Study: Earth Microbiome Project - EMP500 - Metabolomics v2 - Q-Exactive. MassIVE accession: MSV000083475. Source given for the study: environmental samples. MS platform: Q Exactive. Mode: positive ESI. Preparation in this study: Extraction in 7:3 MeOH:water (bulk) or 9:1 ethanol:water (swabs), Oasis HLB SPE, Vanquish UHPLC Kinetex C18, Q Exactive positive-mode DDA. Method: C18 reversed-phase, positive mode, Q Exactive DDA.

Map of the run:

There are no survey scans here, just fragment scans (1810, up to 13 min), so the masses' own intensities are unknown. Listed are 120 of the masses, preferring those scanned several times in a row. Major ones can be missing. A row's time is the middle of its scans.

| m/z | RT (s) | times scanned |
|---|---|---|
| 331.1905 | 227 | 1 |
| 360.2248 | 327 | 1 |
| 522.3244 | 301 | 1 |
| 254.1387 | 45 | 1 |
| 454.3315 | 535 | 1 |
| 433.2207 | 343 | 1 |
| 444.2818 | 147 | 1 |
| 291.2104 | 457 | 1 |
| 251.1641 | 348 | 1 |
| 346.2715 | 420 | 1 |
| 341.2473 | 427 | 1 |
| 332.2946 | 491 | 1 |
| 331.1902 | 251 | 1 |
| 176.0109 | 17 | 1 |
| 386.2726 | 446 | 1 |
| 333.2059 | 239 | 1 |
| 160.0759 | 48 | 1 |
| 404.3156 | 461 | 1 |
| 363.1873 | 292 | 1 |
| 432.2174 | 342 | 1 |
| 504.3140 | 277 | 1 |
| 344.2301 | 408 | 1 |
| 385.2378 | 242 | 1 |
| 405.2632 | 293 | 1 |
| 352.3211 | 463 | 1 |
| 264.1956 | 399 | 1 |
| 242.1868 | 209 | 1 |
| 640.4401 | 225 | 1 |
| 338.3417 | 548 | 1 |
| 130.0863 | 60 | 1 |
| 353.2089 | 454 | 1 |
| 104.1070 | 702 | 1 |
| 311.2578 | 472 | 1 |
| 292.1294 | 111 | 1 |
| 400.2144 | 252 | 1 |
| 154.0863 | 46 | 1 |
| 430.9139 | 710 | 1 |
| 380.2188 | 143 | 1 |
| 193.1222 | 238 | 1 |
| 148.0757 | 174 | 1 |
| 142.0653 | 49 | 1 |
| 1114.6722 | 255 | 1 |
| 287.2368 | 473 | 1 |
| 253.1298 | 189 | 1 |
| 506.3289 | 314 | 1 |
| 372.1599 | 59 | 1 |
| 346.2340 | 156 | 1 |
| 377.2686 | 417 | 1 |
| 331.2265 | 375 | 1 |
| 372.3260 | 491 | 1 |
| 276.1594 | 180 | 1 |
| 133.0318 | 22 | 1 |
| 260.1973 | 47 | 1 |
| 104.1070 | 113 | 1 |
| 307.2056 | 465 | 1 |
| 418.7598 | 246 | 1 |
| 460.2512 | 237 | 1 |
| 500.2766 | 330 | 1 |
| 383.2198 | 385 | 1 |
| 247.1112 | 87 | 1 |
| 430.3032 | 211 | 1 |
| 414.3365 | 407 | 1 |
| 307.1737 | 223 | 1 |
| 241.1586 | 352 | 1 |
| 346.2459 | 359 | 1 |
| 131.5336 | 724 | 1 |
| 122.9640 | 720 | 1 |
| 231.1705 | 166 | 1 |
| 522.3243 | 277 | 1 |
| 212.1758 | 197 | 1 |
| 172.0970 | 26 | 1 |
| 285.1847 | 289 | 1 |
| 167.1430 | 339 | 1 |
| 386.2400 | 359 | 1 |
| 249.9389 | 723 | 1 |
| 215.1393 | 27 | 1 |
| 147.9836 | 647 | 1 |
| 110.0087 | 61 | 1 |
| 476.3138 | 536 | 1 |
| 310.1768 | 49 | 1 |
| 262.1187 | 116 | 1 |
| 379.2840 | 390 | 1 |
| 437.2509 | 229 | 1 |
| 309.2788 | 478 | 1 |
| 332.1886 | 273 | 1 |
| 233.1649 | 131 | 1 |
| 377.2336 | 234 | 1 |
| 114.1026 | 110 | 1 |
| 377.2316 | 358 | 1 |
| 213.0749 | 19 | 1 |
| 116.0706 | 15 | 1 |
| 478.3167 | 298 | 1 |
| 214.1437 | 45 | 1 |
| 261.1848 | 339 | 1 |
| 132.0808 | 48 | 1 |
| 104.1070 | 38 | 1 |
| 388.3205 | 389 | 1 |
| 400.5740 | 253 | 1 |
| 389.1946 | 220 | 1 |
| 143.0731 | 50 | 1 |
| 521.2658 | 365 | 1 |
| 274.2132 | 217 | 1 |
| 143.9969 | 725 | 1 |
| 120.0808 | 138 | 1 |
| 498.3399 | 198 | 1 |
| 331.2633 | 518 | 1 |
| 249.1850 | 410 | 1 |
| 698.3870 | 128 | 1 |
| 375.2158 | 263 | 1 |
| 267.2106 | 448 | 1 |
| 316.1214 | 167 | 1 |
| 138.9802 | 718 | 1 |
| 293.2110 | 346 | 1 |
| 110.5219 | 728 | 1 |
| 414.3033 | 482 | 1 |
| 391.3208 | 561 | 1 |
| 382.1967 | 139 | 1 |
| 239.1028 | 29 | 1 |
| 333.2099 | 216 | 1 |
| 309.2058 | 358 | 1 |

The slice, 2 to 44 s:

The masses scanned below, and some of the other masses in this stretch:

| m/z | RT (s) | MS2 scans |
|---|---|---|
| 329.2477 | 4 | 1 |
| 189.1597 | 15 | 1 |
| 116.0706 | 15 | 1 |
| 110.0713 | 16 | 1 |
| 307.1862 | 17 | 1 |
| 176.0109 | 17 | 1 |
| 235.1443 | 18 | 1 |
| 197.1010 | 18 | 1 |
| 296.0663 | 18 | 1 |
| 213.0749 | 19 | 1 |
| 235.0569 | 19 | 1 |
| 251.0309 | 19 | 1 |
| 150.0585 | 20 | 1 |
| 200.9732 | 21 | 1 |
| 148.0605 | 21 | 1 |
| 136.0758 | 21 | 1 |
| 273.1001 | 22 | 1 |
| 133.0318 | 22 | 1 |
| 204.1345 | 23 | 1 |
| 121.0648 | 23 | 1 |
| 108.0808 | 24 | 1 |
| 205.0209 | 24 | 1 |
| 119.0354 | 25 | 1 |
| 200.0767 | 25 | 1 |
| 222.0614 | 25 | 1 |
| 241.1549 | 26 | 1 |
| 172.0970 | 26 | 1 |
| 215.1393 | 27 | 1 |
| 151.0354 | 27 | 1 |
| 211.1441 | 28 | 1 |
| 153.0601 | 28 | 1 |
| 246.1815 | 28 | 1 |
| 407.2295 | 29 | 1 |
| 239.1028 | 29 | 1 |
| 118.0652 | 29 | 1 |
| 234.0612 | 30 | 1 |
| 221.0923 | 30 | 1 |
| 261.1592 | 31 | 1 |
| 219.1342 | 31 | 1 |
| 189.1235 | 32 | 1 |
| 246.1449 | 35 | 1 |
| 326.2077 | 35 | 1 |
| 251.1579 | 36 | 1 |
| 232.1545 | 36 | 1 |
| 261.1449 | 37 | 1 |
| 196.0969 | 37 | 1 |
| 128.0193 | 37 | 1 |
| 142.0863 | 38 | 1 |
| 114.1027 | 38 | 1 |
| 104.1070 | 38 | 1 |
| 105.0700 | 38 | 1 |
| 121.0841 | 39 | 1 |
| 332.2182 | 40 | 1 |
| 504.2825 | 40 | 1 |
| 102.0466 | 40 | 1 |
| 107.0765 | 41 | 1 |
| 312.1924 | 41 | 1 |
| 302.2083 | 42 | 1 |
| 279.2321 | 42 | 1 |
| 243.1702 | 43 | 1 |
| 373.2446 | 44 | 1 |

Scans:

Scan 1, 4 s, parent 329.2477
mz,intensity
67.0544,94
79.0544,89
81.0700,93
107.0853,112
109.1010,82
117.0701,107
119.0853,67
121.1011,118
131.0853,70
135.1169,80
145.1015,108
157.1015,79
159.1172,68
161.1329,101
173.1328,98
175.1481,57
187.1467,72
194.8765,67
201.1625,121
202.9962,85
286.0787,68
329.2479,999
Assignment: Ion formula C22H33O2+; adduct and structure open. (p = 1.00). Class: Fatty Acyls.
Peak assignments:
  67.0544 C5H7+
  79.0544 C6H7+
  81.0700 C6H9+
  107.0853 C8H11+
  109.1010 C8H13+
  117.0701 C9H9+
  119.0853 C9H11+
  121.1011 C9H13+
  131.0853 C10H11+
  135.1169 C10H15+
  145.1015 C11H13+
  157.1015 C12H13+
  159.1172 C12H15+
  161.1329 C12H17+
  173.1328 C13H17+
  175.1481 C13H19+
  329.2479 precursor

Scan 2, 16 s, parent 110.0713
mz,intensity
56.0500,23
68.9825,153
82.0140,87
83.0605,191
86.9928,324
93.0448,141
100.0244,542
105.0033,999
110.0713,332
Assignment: Likely formula C5H7N3 ([M+H]+, ion C5H8N3+). Much of the strong signal is not assigned to this ion.

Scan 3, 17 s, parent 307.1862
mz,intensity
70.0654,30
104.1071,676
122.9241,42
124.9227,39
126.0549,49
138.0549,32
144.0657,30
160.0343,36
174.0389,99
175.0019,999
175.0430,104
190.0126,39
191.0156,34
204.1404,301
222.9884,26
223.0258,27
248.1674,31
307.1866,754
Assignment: Ion formula probably C13H27N2O6+. This scan alone may not settle the call.

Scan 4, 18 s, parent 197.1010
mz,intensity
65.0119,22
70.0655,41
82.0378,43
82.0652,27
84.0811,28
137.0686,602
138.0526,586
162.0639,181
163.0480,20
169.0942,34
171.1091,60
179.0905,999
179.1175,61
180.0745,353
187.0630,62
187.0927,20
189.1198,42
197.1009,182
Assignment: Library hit: Arginine; C6H14N4O2; [M+Na]+; N=C(N)NCCCC(N)C(=O)O. Belongs to Organic acids and derivatives > Carboxylic acids and derivatives.
Peak assignments:
  137.0686 C5H10N2NaO+ loss of CH4N2O
  138.0526 C5H9NNaO2+ loss of CH5N3
  179.0905 C6H12N4NaO+ loss of H2O
  180.0745 C6H11N3NaO2+ loss of NH3
  197.1009 precursor

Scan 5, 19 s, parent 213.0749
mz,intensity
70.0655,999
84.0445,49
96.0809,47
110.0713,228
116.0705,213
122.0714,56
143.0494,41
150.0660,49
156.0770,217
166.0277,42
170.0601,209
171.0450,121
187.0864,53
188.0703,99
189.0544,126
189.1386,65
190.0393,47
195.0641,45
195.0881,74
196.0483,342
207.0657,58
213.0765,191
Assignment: Elutes with scan 4, and together they fit one molecule, C6H14N4O2, as [M+Na]+ there and [M+K]+ here. [M+K]+ of C6H14N4O2; best candidate, uncertain: Arginine, NC(N)=NCCCC(N)C(=O)O. (p = 0.54).
Peak assignments:
  70.0655 C4H8N+
  84.0445 C4H6NO+
  110.0713 C5H8N3+
  116.0705 C5H10NO2+ loss of CH4KN3
  122.0714 C6H8N3+
  156.0770 C6H10N3O2+
  195.0641 C6H12KN4O+ loss of H2O
  196.0483 C6H11KN3O2+ loss of NH3
  213.0765 precursor
Possible structures for C6H14N4O2 [M+K]+ (probability):
  Arginine, NC(N)=NCCCC(N)C(=O)O (0.54)
  none of these (0.46)

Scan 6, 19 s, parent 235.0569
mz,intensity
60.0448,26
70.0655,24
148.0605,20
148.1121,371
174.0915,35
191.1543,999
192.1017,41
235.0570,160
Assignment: Ion formula C6H13KN4NaO2+; adduct and structure open. Another ion of the same compound would help confirm this. Much of the strong signal is not assigned to this ion.

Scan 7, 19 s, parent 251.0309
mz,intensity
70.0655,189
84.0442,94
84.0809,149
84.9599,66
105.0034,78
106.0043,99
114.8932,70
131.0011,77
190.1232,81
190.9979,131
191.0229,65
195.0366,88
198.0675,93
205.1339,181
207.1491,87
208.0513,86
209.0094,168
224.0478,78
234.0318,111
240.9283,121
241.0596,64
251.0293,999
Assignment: By mass alone: 84.0442 C4H6NO+. Possible markers: 84.0442 (glutamate or glutamine fragment).

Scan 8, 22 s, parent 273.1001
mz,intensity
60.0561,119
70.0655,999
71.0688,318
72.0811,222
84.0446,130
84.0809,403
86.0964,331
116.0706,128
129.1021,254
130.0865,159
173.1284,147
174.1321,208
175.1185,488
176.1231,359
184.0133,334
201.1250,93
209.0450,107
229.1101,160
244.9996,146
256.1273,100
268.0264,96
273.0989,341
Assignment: Neutral losses: CO2 to 229.1101. By mass alone: 173.1284 C8H17N2O2+, 130.0865 C6H12NO2+, 129.1021 C6H13N2O+, 116.0706 C5H10NO2+, 86.0964 C5H12N+, 84.0809 C5H10N+, 84.0446 C4H6NO+, 72.0811 C4H10N+, 70.0655 C4H8N+. Possible markers: 86.0964 (leucine or isoleucine immonium), 84.0809 (lysine or pipecolate immonium), 70.0655 (proline immonium).

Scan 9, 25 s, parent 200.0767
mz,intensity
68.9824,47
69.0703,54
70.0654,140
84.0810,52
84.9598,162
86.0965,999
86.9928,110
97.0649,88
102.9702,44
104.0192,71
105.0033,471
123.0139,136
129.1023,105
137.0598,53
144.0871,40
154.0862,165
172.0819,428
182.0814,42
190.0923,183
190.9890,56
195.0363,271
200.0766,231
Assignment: Neutral losses: CO to 172.0819. By mass alone: 129.1023 C6H13N2O+.

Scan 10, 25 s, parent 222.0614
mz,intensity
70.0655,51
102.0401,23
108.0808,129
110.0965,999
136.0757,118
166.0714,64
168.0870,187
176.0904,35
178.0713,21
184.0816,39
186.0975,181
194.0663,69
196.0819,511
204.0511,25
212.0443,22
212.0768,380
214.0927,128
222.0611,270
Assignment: Not annotated.

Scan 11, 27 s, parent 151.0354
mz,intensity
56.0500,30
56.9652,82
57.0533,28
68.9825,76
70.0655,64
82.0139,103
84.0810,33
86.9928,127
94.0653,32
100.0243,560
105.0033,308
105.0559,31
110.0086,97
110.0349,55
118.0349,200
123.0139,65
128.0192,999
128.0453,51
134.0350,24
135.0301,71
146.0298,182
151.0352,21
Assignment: Probably not a sample metabolite as such: magnesium adduct ion, MgC5H7N2O2+. (p = 0.79)

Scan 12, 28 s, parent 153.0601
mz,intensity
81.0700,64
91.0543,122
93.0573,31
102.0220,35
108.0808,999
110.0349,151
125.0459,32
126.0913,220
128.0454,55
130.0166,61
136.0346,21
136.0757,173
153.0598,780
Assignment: Ion formula probably C5H6N5O+. What was isolated is the M+1 isotope of that ion.

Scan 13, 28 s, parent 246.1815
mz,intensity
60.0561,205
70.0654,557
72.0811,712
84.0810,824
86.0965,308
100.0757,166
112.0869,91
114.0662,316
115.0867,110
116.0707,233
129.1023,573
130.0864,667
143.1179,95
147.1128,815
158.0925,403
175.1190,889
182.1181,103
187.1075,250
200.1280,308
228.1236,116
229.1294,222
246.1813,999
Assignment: Likely formula C11H23N3O3 ([M+H]+, ion C11H24N3O3+). (p = 0.93). Class: Carboxylic acids and derivatives.
Peak assignments:
  70.0654 C4H8N+
  72.0811 C4H10N+
  84.0810 C5H10N+
  86.0965 C5H12N+
  100.0757 C5H10NO+
  112.0869 C5H10N3+
  114.0662 C4H8N3O+
  115.0867 C5H11N2O+
  116.0707 C5H10NO2+
  129.1023 C6H13N2O+
  130.0864 C6H12NO2+
  143.1179 C7H15N2O+
  147.1128 C6H15N2O2+ loss of C5H9NO
  158.0925 C6H12N3O2+ loss of C5H12O
  182.1181 C10H16NO2+
  187.1075 C8H15N2O3+ loss of C3H9N
  200.1280 C10H18NO3+ loss of CH6N2
  246.1813 precursor
Possible structures for C11H23N3O3 [M+H]+ (probability):
  Valyllysine, CC(C)C(N)C(=O)NC(CCCCN)C(=O)O (0.39)
  Lysylvaline, CC(C)C(NC(=O)C(N)CCCCN)C(=O)O (0.05)
  none of these (0.56)

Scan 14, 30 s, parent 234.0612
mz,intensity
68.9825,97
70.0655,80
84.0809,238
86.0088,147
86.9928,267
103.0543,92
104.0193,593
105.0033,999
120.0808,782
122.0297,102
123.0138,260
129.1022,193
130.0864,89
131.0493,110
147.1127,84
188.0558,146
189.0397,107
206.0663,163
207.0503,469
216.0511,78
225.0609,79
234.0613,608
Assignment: Neutral losses: HCN to 207.0503, CO to 206.0663, CH3NO to 189.0397, CH2O2 to 188.0558. By mass alone: 130.0864 C6H12NO2+, 70.0655 C4H8N+.

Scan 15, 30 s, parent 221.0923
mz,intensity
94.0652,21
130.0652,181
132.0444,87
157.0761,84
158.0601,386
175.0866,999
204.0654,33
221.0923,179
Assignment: [M+H]+ of C11H12N2O3; best candidate, uncertain: Oxindolylalanine, NC(CC1C(=O)Nc2ccccc21)C(=O)O. (p = 0.64). Class: Indoles and derivatives.
Peak assignments:
  130.0652 C9H8N+ loss of C2H5NO3
  132.0444 C8H6NO+ loss of C3H7NO2
  157.0761 C10H9N2+ loss of CH2O2 + H2O
  158.0601 C10H8NO+ loss of CH5NO2
  175.0866 C10H11N2O+ loss of CH2O2
  221.0923 precursor
Possible structures for C11H12N2O3 [M+H]+ (probability):
  Oxindolylalanine, NC(CC1C(=O)Nc2ccccc21)C(=O)O (0.64)
  O=C(O)C1CC2c3ccccc3NOC2N1 (0.04)
  2-(3-amino-2-oxo-3,4-dihydro-1H-quinolin-4-yl)acetic acid, NC1C(=O)Nc2ccccc2C1CC(=O)O (0.04)
  O=C(O)C1CC2(O)c3ccccc3NC2N1 (0.03)
  none of these (0.25)

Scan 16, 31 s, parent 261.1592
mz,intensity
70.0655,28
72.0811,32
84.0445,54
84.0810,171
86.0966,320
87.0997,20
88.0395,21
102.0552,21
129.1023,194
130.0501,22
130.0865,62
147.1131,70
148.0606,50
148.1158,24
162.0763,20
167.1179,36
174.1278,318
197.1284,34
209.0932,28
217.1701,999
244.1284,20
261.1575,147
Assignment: Likely formula C15H20N2O2 ([M+H]+, ion C15H21N2O2+). (p = 0.76).
Peak assignments:
  84.0445 C4H6NO+
  84.0810 C5H10N+
  86.0966 C5H12N+
  129.1023 C6H13N2O+
  130.0865 C6H12NO2+
  147.1131 C6H15N2O2+
  174.1278 C12H16N+ loss of C3H5NO2
  217.1701 C14H21N2+ loss of CO2
  261.1575 precursor

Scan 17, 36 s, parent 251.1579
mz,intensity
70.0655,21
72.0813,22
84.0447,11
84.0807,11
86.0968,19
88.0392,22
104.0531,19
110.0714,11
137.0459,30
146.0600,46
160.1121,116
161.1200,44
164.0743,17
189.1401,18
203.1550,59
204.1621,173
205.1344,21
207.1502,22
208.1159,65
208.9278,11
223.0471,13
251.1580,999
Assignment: Neutral losses: CH4S to 203.1550. Candidate ion formulas, none certain: C14H23N2S+ 0.50. If right, neutral C14H22N2S, [M+H]+. Assuming C14H23N2S+: fragment formulas: 208.1159 C12H18NS+, 203.1550 C13H19N2+, 160.1121 C11H14N+, 104.0531 C4H10NS+, 86.0968 C5H12N+, 84.0807 C5H10N+, 72.0813 C4H10N+, 70.0655 C4H8N+.

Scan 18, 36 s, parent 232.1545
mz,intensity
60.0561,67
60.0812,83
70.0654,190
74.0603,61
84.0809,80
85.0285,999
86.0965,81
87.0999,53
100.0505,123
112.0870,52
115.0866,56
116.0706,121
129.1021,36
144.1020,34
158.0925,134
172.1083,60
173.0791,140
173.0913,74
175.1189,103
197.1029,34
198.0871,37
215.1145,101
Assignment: Ion formula C11H22NO4+; adduct and structure open. (p = 0.98). Class: Fatty Acyls. This scan alone may not settle the call.
Peak assignments:
  60.0812 C3H10N+
  70.0654 C4H8N+
  74.0603 C3H8NO+
  84.0809 C5H10N+
  85.0285 C4H5O2+
  86.0965 C5H12N+
  116.0706 C5H10NO2+

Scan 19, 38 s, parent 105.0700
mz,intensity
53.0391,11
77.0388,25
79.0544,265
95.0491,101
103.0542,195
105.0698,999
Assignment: Ion formula C8H9+; adduct and structure open.

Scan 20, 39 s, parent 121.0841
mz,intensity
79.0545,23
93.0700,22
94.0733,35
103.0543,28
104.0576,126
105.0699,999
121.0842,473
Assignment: Neutral losses: NH3 to 104.0576.

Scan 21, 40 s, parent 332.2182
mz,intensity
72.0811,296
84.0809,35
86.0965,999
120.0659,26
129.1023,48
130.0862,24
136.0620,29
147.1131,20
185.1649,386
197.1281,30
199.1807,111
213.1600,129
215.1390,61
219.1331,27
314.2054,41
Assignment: Likely formula C15H29N3O5 ([M+H]+, ion C15H30N3O5+). (p = 0.97). Class: Polypeptides.
Peak assignments:
  72.0811 C4H10N+
  86.0965 C5H12N+
  129.1023 C6H13N2O+
  185.1649 C10H21N2O+
  199.1807 C11H23N2O+
  213.1600 C11H21N2O2+
  215.1390 C10H19N2O3+
Possible structures for C15H29N3O5 [M+H]+ (probability):
  Ile-Ile-Ser, CCC(C)C(N)C(=O)NC(C(=O)NC(CO)C(=O)O)C(C)CC (0.09)
  Ile-Leu-Ser, CCC(C)C(N)C(=O)NC(CC(C)C)C(=O)NC(CO)C(=O)O (0.08)
  Leu-Ile-Ser, CCC(C)C(NC(=O)C(N)CC(C)C)C(=O)NC(CO)C(=O)O (0.07)
  Leu-Leu-Ser, CC(C)CC(N)C(=O)NC(CC(C)C)C(=O)NC(CO)C(=O)O (0.05)
  none of these (0.71)

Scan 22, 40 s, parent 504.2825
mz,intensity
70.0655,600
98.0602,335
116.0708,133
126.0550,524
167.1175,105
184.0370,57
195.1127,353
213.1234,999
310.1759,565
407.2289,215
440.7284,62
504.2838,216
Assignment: Tentatively O=C(O)C1CCCN1C(=O)C1CCCN1C(=O)C1CCCN1C(=O)C1CCCN1C(=O)C1CCCN1 or a related isomer (C25H37N5O6, [M+H]+). (p = 0.58).
Peak assignments:
  70.0655 C4H8N+
  98.0602 C5H8NO+
  116.0708 C5H10NO2+
  126.0550 C6H8NO2+
  167.1175 C9H15N2O+
  195.1127 C10H15N2O2+
  213.1234 C10H17N2O3+
  310.1759 C15H24N3O4+
  407.2289 C20H31N4O5+ loss of C5H7NO
  504.2838 precursor

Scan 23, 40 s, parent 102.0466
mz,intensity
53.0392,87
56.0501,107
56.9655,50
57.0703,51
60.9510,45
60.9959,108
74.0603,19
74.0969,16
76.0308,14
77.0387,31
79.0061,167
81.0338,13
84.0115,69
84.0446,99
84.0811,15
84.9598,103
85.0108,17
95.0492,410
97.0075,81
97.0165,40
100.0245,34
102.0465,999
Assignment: Not annotated.

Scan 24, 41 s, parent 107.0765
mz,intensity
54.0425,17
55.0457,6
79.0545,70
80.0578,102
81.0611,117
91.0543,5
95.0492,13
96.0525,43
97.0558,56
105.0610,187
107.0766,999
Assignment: Ion formula C8H9+; adduct and structure open. What was isolated is the M+2 isotope of that ion.

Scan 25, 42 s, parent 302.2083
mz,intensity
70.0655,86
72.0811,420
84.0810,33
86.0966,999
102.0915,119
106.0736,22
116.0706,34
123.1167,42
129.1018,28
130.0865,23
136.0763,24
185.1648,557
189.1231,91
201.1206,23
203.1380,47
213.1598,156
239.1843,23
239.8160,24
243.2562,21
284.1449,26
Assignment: Tentatively Ile-Val-Ala, CCC(C)C(N)C(=O)NC(C(=O)NC(C)C(=O)O)C(C)C or a related isomer (C14H27N3O4, [M+H]+). (p = 0.51).
Peak assignments:
  70.0655 C4H8N+
  72.0811 C4H10N+
  86.0966 C5H12N+
  102.0915 C5H12NO+
  123.1167 C9H15+
  185.1648 C10H21N2O+
  189.1231 C8H17N2O3+
  203.1380 C9H19N2O3+ loss of C5H9NO
  213.1598 C11H21N2O2+ loss of C3H7NO2
Possible structures for C14H27N3O4 [M+H]+ (probability):
  Ile-Val-Ala, CCC(C)C(N)C(=O)NC(C(=O)NC(C)C(=O)O)C(C)C (0.24)
  Val-Ile-Ala, CCC(C)C(NC(=O)C(N)C(C)C)C(=O)NC(C)C(=O)O (0.04)
  Leu-Val-Ala, CC(C)CC(N)C(=O)NC(C(=O)NC(C)C(=O)O)C(C)C (0.03)
  none of these (0.69)

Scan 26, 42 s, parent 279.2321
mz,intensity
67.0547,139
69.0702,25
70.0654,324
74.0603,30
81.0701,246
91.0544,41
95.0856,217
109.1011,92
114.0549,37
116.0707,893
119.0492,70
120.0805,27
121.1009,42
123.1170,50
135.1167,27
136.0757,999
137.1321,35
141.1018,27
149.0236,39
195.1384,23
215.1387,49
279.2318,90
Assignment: By mass alone: 123.1170 C9H15+, 109.1011 C8H13+, 95.0856 C7H11+, 81.0701 C6H9+, 70.0654 C4H8N+, 67.0547 C5H7+. Possible markers: 70.0654 (proline immonium).

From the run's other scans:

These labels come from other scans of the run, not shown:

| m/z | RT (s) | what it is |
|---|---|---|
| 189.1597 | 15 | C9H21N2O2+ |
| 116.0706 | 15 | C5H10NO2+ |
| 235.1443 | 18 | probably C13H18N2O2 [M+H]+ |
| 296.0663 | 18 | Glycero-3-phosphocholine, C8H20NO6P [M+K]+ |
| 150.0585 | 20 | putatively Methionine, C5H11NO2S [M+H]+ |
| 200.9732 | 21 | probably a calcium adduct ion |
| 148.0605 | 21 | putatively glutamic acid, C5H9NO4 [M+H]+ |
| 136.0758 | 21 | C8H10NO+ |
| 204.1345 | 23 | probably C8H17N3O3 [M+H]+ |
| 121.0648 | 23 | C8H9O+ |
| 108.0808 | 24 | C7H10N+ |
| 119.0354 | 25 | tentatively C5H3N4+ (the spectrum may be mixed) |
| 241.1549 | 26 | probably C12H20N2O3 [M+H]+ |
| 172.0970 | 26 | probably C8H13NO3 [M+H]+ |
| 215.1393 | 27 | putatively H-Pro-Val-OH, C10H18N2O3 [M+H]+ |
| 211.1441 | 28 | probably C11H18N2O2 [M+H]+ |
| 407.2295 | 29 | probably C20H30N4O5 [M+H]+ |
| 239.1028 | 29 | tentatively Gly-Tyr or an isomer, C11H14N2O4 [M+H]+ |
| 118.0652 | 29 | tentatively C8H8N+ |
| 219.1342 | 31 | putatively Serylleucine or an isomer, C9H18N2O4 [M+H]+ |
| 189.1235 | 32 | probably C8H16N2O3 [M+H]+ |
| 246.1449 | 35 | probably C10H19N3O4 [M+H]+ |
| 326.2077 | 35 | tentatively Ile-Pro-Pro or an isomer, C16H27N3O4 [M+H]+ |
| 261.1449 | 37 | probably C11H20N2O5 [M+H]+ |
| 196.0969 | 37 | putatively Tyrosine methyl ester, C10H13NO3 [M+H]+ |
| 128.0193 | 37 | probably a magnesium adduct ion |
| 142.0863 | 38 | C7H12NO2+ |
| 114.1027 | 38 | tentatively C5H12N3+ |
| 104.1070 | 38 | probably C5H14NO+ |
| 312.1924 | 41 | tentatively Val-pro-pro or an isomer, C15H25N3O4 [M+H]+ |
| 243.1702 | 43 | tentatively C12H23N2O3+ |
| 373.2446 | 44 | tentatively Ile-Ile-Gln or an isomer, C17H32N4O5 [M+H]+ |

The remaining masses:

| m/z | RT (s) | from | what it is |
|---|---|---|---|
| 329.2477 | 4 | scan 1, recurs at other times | C22H33O2+ (perhaps background, or a peak's tail) |
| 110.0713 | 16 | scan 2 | probably C5H7N3 [M+H]+ (the spectrum may be mixed) |
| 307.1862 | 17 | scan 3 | tentatively C13H27N2O6+ |
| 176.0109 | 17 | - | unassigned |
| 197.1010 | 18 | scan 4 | putatively Arginine, C6H14N4O2 [M+Na]+ |
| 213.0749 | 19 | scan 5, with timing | probably [M+K]+ of the molecule that gives 197.1010 (putatively Arginine) |
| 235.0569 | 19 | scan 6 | probably C6H13KN4NaO2+ (the spectrum may be mixed) |
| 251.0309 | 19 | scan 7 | unassigned |
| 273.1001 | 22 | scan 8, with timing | probably [M+K]+ of the molecule that gives 235.1443 (C13H18N2O2) |
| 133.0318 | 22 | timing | probably [M+H-NH3]+ of the molecule that gives 150.0585 (putatively Methionine) |
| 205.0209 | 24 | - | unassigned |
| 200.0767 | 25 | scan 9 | unassigned |
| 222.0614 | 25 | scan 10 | unassigned |
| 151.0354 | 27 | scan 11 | probably a magnesium adduct ion |
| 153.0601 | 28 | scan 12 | perhaps an isotope peak of C5H6N5O+ |
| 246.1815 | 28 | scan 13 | probably C11H23N3O3 [M+H]+ |
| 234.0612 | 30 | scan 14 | unassigned |
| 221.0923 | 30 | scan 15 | tentatively Oxindolylalanine, C11H12N2O3 [M+H]+ |
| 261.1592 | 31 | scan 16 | probably C15H20N2O2 [M+H]+ |
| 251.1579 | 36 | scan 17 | unassigned |
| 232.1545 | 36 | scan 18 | probably C11H22NO4+ |
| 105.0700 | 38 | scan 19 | probably C8H9+ |
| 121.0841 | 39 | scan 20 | unassigned |
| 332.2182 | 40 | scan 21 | probably C15H29N3O5 [M+H]+ |
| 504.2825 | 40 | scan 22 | tentatively O=C(O)C1CCCN1C(=O)C1CCCN1C(=O)C1CCCN1C(=O)C1CCCN1C(=O)C1CCCN1 or an isomer, C25H37N5O6 [M+H]+ |
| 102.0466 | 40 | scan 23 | unassigned |
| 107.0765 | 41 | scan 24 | perhaps an isotope peak of C8H9+ |
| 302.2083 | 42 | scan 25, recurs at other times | tentatively Ile-Val-Ala or an isomer, C14H27N3O4 [M+H]+ (perhaps background, or a peak's tail) |
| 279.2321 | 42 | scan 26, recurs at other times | unassigned (perhaps background, or a peak's tail) |

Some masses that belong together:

- At 18 s, 2 masses probably come from one molecule, C13H18N2O2: 235.1443 [M+H]+ and 273.1001 [M+K]+.
- At 18 s, 2 masses probably come from one molecule, putatively Arginine (C6H14N4O2): 197.1010 [M+Na]+ and 213.0749 [M+K]+.
- At 20 s, 2 masses probably come from one molecule, putatively Methionine (C5H11NO2S): 150.0585 [M+H]+ and 133.0318 [M+H-NH3]+.